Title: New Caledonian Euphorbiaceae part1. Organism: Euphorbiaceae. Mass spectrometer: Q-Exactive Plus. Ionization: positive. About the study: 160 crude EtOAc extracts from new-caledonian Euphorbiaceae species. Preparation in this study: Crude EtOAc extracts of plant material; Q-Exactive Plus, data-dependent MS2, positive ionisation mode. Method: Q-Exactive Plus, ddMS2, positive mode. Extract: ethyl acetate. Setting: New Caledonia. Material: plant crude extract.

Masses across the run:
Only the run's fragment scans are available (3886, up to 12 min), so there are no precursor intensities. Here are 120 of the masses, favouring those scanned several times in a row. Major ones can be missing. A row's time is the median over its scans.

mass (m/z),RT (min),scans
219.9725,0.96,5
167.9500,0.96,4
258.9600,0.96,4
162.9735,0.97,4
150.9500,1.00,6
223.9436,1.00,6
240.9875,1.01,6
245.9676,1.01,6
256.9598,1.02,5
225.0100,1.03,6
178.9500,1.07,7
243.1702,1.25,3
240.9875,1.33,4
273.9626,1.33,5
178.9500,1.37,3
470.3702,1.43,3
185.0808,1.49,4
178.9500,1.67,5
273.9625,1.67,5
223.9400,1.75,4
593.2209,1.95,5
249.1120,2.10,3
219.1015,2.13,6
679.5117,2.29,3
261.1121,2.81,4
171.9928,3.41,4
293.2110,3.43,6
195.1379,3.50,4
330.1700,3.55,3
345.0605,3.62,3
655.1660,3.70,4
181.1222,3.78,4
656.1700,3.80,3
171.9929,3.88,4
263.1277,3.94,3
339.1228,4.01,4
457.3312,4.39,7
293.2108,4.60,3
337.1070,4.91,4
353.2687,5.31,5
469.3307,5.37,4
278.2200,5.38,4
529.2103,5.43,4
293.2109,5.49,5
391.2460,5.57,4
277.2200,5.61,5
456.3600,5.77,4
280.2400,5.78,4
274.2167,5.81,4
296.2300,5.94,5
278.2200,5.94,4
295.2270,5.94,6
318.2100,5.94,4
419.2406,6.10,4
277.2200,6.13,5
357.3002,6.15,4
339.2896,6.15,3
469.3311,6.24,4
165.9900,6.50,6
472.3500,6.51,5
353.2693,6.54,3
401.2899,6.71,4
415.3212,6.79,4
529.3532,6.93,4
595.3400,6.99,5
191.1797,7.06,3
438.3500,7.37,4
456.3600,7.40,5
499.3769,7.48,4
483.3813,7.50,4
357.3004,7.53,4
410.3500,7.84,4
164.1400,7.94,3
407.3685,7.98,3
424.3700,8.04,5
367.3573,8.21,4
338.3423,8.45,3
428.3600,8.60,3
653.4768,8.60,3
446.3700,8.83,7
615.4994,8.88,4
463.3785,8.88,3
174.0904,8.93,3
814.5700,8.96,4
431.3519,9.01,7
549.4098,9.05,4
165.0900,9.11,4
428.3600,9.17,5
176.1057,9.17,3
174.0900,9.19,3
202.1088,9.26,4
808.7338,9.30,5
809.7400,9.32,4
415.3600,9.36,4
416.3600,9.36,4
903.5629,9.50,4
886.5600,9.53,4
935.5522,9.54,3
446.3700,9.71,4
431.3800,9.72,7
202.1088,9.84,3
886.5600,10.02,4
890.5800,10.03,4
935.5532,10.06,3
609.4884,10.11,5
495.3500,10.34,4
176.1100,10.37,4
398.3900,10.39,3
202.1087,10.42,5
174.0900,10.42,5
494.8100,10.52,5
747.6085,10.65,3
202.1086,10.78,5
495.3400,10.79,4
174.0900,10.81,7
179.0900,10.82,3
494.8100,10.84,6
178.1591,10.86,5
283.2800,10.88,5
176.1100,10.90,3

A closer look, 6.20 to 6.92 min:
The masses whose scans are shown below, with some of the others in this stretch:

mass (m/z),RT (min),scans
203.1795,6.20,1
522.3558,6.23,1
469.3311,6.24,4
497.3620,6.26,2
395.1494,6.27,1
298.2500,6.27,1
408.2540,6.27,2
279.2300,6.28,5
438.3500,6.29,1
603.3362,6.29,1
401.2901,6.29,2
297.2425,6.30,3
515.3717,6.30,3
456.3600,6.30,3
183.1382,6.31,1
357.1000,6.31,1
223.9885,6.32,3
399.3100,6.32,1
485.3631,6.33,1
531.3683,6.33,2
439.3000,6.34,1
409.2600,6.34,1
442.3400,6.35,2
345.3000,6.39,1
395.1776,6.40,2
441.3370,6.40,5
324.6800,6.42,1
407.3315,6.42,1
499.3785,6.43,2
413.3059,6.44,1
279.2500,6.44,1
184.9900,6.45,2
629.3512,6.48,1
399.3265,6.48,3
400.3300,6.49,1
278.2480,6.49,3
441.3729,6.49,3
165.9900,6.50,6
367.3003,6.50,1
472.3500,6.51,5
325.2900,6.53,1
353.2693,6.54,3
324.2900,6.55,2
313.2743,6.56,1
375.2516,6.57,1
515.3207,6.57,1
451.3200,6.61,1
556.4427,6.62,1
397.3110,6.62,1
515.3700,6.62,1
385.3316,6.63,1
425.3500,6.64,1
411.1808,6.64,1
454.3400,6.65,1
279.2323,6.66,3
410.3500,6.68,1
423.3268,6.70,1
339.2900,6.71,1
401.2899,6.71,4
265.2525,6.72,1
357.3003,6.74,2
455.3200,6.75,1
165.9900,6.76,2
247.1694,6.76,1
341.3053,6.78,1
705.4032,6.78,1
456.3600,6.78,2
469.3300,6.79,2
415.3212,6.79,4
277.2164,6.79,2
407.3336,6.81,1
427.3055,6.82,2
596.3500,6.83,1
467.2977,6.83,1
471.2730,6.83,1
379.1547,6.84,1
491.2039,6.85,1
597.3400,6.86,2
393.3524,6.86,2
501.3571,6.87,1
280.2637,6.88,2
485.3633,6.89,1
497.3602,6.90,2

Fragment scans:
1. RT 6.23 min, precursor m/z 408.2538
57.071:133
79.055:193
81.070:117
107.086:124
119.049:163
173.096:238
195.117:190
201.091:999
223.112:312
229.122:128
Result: By mass alone: 107.086 C8H11+, 81.070 C6H9+, 79.055 C6H7+, 57.071 C4H9+.

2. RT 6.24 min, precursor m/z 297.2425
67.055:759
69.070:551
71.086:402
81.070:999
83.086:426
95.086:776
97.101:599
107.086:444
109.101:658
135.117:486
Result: C18H32O3, seen as [M+H]+: FA 18:2;O. Belongs to fatty acid.
Assigned peaks:
  109.101 = C8H13+ (C10H20O3 lost)
  107.086 = C8H11+ (C10H22O3 lost)
  97.101 = C7H13+
  95.086 = C7H11+
  83.086 = C6H11+
  81.070 = C6H9+
  71.086 = C5H11+
  69.070 = C5H9+
  67.055 = C5H7+

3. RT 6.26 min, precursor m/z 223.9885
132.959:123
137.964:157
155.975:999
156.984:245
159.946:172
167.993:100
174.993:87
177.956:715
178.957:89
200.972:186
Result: Reads as inorganic or metal-containing ion.

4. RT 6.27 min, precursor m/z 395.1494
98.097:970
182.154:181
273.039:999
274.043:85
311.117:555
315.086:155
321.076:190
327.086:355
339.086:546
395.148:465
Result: By mass alone: 98.097 C6H12N+.

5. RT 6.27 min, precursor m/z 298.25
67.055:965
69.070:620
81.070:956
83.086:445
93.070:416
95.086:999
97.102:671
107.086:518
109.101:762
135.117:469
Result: By mass alone: 109.101 C8H13+, 107.086 C8H11+, 97.102 C7H13+, 95.086 C7H11+, 93.070 C7H9+, 83.086 C6H11+, 81.070 C6H9+, 69.070 C5H9+, 67.055 C5H7+.

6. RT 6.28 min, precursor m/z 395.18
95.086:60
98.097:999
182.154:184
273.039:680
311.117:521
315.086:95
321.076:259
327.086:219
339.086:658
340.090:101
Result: By mass alone: 98.097 C6H12N+, 95.086 C7H11+.

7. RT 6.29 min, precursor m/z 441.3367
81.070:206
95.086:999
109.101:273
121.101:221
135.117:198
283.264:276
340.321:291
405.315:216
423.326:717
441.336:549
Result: By mass alone: 109.101 C8H13+, 95.086 C7H11+, 81.070 C6H9+.

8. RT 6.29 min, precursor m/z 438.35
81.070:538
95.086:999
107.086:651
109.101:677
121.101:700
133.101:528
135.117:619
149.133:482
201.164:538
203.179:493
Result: By mass alone: 149.133 C11H17+, 109.101 C8H13+, 107.086 C8H11+, 95.086 C7H11+, 81.070 C6H9+.

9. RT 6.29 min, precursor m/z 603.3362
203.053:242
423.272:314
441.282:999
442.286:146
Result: Unknown.

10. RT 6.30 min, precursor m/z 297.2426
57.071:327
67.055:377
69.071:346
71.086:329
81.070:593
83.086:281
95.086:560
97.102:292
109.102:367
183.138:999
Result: Ion C18H33O3+; neutral C18H32O3, RDBE 3; structure open.
Assigned peaks:
  183.138 = C11H19O2+ (C7H14O lost)
  109.102 = C8H13+ (C10H20O3 lost)
  97.102 = C7H13+
  95.086 = C7H11+
  83.086 = C6H11+
  81.070 = C6H9+
  71.086 = C5H11+
  69.071 = C5H9+
  67.055 = C5H7+
  57.071 = C4H9+

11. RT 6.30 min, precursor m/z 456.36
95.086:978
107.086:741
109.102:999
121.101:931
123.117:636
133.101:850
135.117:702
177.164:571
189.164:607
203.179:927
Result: By mass alone: 123.117 C9H15+, 109.102 C8H13+, 107.086 C8H11+, 95.086 C7H11+.

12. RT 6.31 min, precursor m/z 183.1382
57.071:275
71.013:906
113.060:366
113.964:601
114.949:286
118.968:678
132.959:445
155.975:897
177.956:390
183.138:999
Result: By mass alone: 113.060 C6H9O2+, 71.013 C3H3O2+, 57.071 C4H9+.

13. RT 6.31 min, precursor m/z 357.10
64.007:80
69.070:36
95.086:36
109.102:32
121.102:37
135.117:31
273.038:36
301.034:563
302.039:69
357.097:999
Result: By mass alone: 109.102 C8H13+, 95.086 C7H11+, 69.070 C5H9+.

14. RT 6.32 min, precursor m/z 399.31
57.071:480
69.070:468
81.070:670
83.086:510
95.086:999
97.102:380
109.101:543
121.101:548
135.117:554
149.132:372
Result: By mass alone: 149.132 C11H17+, 109.101 C8H13+, 97.102 C7H13+, 95.086 C7H11+, 83.086 C6H11+, 81.070 C6H9+, 69.070 C5H9+, 57.071 C4H9+.

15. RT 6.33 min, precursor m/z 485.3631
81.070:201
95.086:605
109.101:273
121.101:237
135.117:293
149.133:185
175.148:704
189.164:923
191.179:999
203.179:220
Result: By mass alone: 149.133 C11H17+, 109.101 C8H13+, 95.086 C7H11+, 81.070 C6H9+.

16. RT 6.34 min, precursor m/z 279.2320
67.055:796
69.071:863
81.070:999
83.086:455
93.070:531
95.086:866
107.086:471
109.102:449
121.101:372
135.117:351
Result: [M+H-H2O]+ of FA 18:2;O, C18H32O3; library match, given at the level the spectrum supports. Only the carbons, unsaturation and extra oxygens of the chain are known. Belongs to fatty acid.
Assigned peaks:
  109.102 = C8H13+ (C10H18O2 lost)
  107.086 = C8H11+ (C10H20O2 lost)
  95.086 = C7H11+ (C11H20O2 lost)
  93.070 = C7H9+ (C11H22O2 lost)
  83.086 = C6H11+ (C12H20O2 lost)
  81.070 = C6H9+ (C12H22O2 lost)
  69.071 = C5H9+
  67.055 = C5H7+

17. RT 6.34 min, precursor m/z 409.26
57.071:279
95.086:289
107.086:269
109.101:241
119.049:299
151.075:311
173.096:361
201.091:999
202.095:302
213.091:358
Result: By mass alone: 109.101 C8H13+, 107.086 C8H11+, 95.086 C7H11+, 57.071 C4H9+.

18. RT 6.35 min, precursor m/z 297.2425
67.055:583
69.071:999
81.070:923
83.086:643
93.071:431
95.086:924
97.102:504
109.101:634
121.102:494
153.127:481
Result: By mass alone: 109.101 C8H13+, 97.102 C7H13+, 95.086 C7H11+, 93.071 C7H9+, 83.086 C6H11+, 81.070 C6H9+, 69.071 C5H9+, 67.055 C5H7+.

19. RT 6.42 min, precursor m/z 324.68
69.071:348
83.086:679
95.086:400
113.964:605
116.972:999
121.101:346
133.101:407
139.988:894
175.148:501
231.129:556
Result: By mass alone: 95.086 C7H11+, 83.086 C6H11+, 69.071 C5H9+.

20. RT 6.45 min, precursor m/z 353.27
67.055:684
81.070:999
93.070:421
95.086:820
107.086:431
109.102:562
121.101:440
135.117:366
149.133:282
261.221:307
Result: C21H36O4, seen as [M+H]+: MG 18:3. (monoacylglycerol).
Assigned peaks:
  261.221 = C18H29O+ (C3H8O3 lost)
  149.133 = C11H17+
  109.102 = C8H13+
  107.086 = C8H11+
  95.086 = C7H11+
  93.070 = C7H9+
  81.070 = C6H9+
  67.055 = C5H7+

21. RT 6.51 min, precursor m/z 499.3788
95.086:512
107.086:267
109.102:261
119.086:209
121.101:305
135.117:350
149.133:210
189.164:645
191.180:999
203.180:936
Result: Level 3: C32H50O4 | [M+H]+ | Ursolic acid 3-acetate or isomer | CC(=O)OC1CCC2(C)C(CCC3(C)C2CC=C2C4C(C)C(C)CCC4(C(=O)O)CCC23C)C1(C)C Alternative with the same formula: Oleanolic acid 3-acetate (CC(=O)OC1CCC2(C)C(CCC3(C)C2CC=C2C4CC(C)(C)CCC4(C(=O)O)CCC23C)C1(C)C). Belongs to Lipids and lipid-like molecules / Prenol lipids.
Assigned peaks:
  203.180 = C15H23+
  191.180 = C14H23+
  189.164 = C14H21+
  149.133 = C11H17+
  119.086 = C9H11+
  109.102 = C8H13+
  107.086 = C8H11+
  95.086 = C7H11+

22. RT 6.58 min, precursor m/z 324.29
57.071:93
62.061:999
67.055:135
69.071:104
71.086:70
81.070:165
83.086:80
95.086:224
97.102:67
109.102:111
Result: C20H37NO2, seen as [M+H]+: NAE 18:2. Double-bond position and branching are not determined. (N-acylethanolamine).
Assigned peaks:
  109.102 = C8H13+
  97.102 = C7H13+
  95.086 = C7H11+
  83.086 = C6H11+
  81.070 = C6H9+
  71.086 = C5H11+
  69.071 = C5H9+
  67.055 = C5H7+
  62.061 = C2H8NO+
  57.071 = C4H9+

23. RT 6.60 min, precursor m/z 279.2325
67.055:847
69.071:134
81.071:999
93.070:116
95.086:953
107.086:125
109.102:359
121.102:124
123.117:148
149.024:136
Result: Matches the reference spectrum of FA 18:3: C18H30O2, ion [M+H]+. Compound class: fatty acid.
Assigned peaks:
  123.117 = C9H15+ (C9H16O2 lost)
  109.102 = C8H13+ (C10H18O2 lost)
  107.086 = C8H11+ (C10H20O2 lost)
  95.086 = C7H11+ (C11H20O2 lost)
  93.070 = C7H9+ (C11H22O2 lost)
  81.071 = C6H9+ (C12H22O2 lost)
  69.071 = C5H9+
  67.055 = C5H7+

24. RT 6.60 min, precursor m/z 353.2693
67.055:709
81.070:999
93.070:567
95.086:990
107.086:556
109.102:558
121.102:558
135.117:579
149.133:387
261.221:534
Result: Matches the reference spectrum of MG 18:3: C21H36O4, ion [M+H]+. Compound class: monoacylglycerol.
Assigned peaks:
  261.221 = C18H29O+ (C3H8O3 lost)
  149.133 = C11H17+
  109.102 = C8H13+
  107.086 = C8H11+
  95.086 = C7H11+
  93.070 = C7H9+
  81.070 = C6H9+
  67.055 = C5H7+

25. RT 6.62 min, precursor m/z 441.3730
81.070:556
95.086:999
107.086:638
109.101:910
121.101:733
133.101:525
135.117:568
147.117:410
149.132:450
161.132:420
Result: Putatively 22-Hydoxy-2-hopen-1-one (C30H48O2, [M+H]+): CC(C)(O)C1CCC2(C)C1CCC1(C)C2CCC2C3(C)C(=O)C=CC(C)(C)C3CCC21C.
Assigned peaks:
  161.132 = C12H17+
  149.132 = C11H17+
  147.117 = C11H15+
  109.101 = C8H13+
  107.086 = C8H11+
  95.086 = C7H11+
  81.070 = C6H9+

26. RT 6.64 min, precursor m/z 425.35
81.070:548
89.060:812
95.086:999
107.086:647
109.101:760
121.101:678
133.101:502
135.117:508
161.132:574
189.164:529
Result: By mass alone: 161.132 C12H17+, 109.101 C8H13+, 107.086 C8H11+, 95.086 C7H11+, 89.060 C4H9O2+, 81.070 C6H9+. Possible markers: 89.060 (polyethylene glycol unit).

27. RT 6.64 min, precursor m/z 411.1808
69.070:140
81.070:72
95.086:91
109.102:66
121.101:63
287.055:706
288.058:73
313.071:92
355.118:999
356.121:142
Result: By mass alone: 109.102 C8H13+, 95.086 C7H11+, 81.070 C6H9+, 69.070 C5H9+.

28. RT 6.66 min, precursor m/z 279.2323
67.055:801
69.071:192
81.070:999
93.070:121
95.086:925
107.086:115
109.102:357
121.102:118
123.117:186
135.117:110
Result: FA 18:2;O, C18H32O3, [M+H-H2O]+ (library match). The places of the oxygens and of any double bond are not determined. (fatty acid).
Assigned peaks:
  123.117 = C9H15+ (C9H16O2 lost)
  109.102 = C8H13+ (C10H18O2 lost)
  107.086 = C8H11+ (C10H20O2 lost)
  95.086 = C7H11+ (C11H20O2 lost)
  93.070 = C7H9+ (C11H22O2 lost)
  81.070 = C6H9+ (C12H22O2 lost)
  69.071 = C5H9+
  67.055 = C5H7+

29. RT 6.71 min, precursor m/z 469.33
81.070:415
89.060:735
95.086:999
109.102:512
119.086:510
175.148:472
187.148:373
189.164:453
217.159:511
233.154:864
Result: C30H44O4, [M+H]+: CC1(C(=O)O)CCC2(C)CCC3(C)C(=C2C1)CC(=O)C1C2(C)CCC(=O)C(C)(C)C2CCC13C or an isomer (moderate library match).
Assigned peaks:
  217.159 = C15H21O+
  189.164 = C14H21+
  187.148 = C14H19+
  175.148 = C13H19+
  119.086 = C9H11+
  109.102 = C8H13+
  95.086 = C7H11+
  81.070 = C6H9+

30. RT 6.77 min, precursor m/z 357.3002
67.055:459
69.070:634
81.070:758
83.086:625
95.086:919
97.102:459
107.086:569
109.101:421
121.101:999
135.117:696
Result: Lipid MG 18:1 (C21H40O4, [M+H]+), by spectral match. Class: monoacylglycerol.
Assigned peaks:
  109.101 = C8H13+
  107.086 = C8H11+
  97.102 = C7H13+
  95.086 = C7H11+
  83.086 = C6H11+
  81.070 = C6H9+
  69.070 = C5H9+
  67.055 = C5H7+

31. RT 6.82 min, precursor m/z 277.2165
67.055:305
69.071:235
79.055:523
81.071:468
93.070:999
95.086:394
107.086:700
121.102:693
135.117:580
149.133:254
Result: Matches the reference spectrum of FA 18:3;O: C18H30O3, ion [M+H-H2O]+. The places of the oxygens and of any double bond are not determined. (fatty acid).
Assigned peaks:
  149.133 = C11H17+ (C7H12O2 lost)
  107.086 = C8H11+ (C10H18O2 lost)
  95.086 = C7H11+ (C11H18O2 lost)
  93.070 = C7H9+ (C11H20O2 lost)
  81.071 = C6H9+ (C12H20O2 lost)
  79.055 = C6H7+ (C12H22O2 lost)
  69.071 = C5H9+
  67.055 = C5H7+

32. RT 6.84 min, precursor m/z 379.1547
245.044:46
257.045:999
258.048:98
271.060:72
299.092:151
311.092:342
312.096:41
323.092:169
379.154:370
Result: Not annotated.

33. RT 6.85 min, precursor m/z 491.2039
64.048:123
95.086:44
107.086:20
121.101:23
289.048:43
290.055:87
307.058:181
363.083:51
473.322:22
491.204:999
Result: By mass alone: 107.086 C8H11+, 95.086 C7H11+.

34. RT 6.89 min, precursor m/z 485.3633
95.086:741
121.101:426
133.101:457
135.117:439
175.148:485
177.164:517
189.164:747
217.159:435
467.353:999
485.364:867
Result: Formula C31H48O4 ([M+H]+), rings plus double bonds: 8. No structure assigned.
Assigned peaks:
  485.364 = C31H49O4+ precursor
  467.353 = C31H47O3+ (H2O lost)
  217.159 = C15H21O+
  189.164 = C14H21+
  177.164 = C13H21+
  175.148 = C13H19+
  95.086 = C7H11+

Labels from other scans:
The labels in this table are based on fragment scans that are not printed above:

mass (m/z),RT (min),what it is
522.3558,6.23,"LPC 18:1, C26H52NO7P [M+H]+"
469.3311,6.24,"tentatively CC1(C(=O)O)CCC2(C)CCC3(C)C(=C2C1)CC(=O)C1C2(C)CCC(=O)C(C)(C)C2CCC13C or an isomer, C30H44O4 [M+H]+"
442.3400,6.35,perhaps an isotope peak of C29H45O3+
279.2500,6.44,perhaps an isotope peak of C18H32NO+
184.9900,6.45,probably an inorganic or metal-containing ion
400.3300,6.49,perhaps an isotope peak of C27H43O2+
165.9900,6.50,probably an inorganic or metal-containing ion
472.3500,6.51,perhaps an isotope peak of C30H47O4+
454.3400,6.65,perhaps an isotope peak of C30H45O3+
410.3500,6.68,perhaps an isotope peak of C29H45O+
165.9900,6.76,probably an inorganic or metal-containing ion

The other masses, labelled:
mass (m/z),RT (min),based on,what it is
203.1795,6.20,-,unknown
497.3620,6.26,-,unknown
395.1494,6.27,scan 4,unknown
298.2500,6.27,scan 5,unknown
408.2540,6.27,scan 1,unknown
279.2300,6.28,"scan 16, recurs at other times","putatively FA 18:2;O, C18H32O3 [M+H-H2O]+ (perhaps background, or a peak's tail)"
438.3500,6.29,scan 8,unknown
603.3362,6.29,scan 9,unknown
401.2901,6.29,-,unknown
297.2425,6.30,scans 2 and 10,"putatively FA 18:2;O, C18H32O3 [M+H]+"
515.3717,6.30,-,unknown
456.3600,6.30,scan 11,unknown
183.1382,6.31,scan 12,unknown
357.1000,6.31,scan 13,unknown
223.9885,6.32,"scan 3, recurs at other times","probably an inorganic or metal-containing ion (perhaps background, or a peak's tail)"
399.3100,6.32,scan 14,unknown
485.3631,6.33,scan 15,unknown
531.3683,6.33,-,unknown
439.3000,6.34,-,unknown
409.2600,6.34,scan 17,unknown
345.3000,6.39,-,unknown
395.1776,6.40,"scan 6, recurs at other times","unknown (perhaps background, or a peak's tail)"
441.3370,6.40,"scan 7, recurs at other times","unknown (perhaps background, or a peak's tail)"
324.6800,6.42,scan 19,unknown
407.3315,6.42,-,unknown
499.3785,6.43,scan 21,"tentatively Ursolic acid 3-acetate or an isomer, C32H50O4 [M+H]+"
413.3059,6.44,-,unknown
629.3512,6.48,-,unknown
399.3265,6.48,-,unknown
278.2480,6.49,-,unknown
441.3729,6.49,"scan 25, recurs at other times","putatively 22-Hydoxy-2-hopen-1-one, C30H48O2 [M+H]+ (perhaps background, or a peak's tail)"
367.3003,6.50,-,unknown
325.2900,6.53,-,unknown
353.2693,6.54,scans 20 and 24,"putatively MG 18:3, C21H36O4 [M+H]+"
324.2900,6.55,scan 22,"putatively NAE 18:2, C20H37NO2 [M+H]+"
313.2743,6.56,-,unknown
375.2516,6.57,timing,probably [M+Na]+ of the molecule that gives 353.2693 (putatively MG 18:3)
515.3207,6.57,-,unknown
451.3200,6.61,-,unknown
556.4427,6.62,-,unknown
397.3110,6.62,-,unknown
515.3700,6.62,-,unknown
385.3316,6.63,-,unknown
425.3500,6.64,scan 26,unknown
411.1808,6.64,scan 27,unknown
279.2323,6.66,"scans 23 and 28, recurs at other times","putatively FA 18:3, C18H30O2 [M+H]+ (perhaps background, or a peak's tail)"
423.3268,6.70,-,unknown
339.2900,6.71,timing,probably [M+H-H2O]+ of the molecule that gives 357.3003 (putatively MG 18:1)
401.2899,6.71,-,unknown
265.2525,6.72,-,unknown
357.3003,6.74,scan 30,"putatively MG 18:1, C21H40O4 [M+H]+"
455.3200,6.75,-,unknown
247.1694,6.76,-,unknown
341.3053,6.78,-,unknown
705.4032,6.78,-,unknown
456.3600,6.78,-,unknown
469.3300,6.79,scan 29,"tentatively CC1(C(=O)O)CCC2(C)CCC3(C)C(=C2C1)CC(=O)C1C2(C)CCC(=O)C(C)(C)C2CCC13C or an isomer, C30H44O4 [M+H]+"
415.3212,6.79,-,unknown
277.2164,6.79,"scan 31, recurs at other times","putatively FA 18:3;O, C18H30O3 [M+H-H2O]+ (perhaps background, or a peak's tail)"
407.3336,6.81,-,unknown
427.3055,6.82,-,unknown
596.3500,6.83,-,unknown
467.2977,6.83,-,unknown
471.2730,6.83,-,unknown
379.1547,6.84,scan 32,unknown
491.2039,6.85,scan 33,unknown
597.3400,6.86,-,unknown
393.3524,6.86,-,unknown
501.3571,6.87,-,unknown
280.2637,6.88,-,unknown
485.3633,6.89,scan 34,probably C31H48O4 [M+H]+
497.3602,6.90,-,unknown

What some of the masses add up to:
- At 6.54 min, 2 masses probably come from one molecule, putatively MG 18:3 (C21H36O4): 353.2693 [M+H]+ and 375.2516 [M+Na]+.
- At 6.74 min, 2 masses probably come from one molecule, putatively MG 18:1 (C21H40O4): 357.3003 [M+H]+ and 339.2900 [M+H-H2O]+.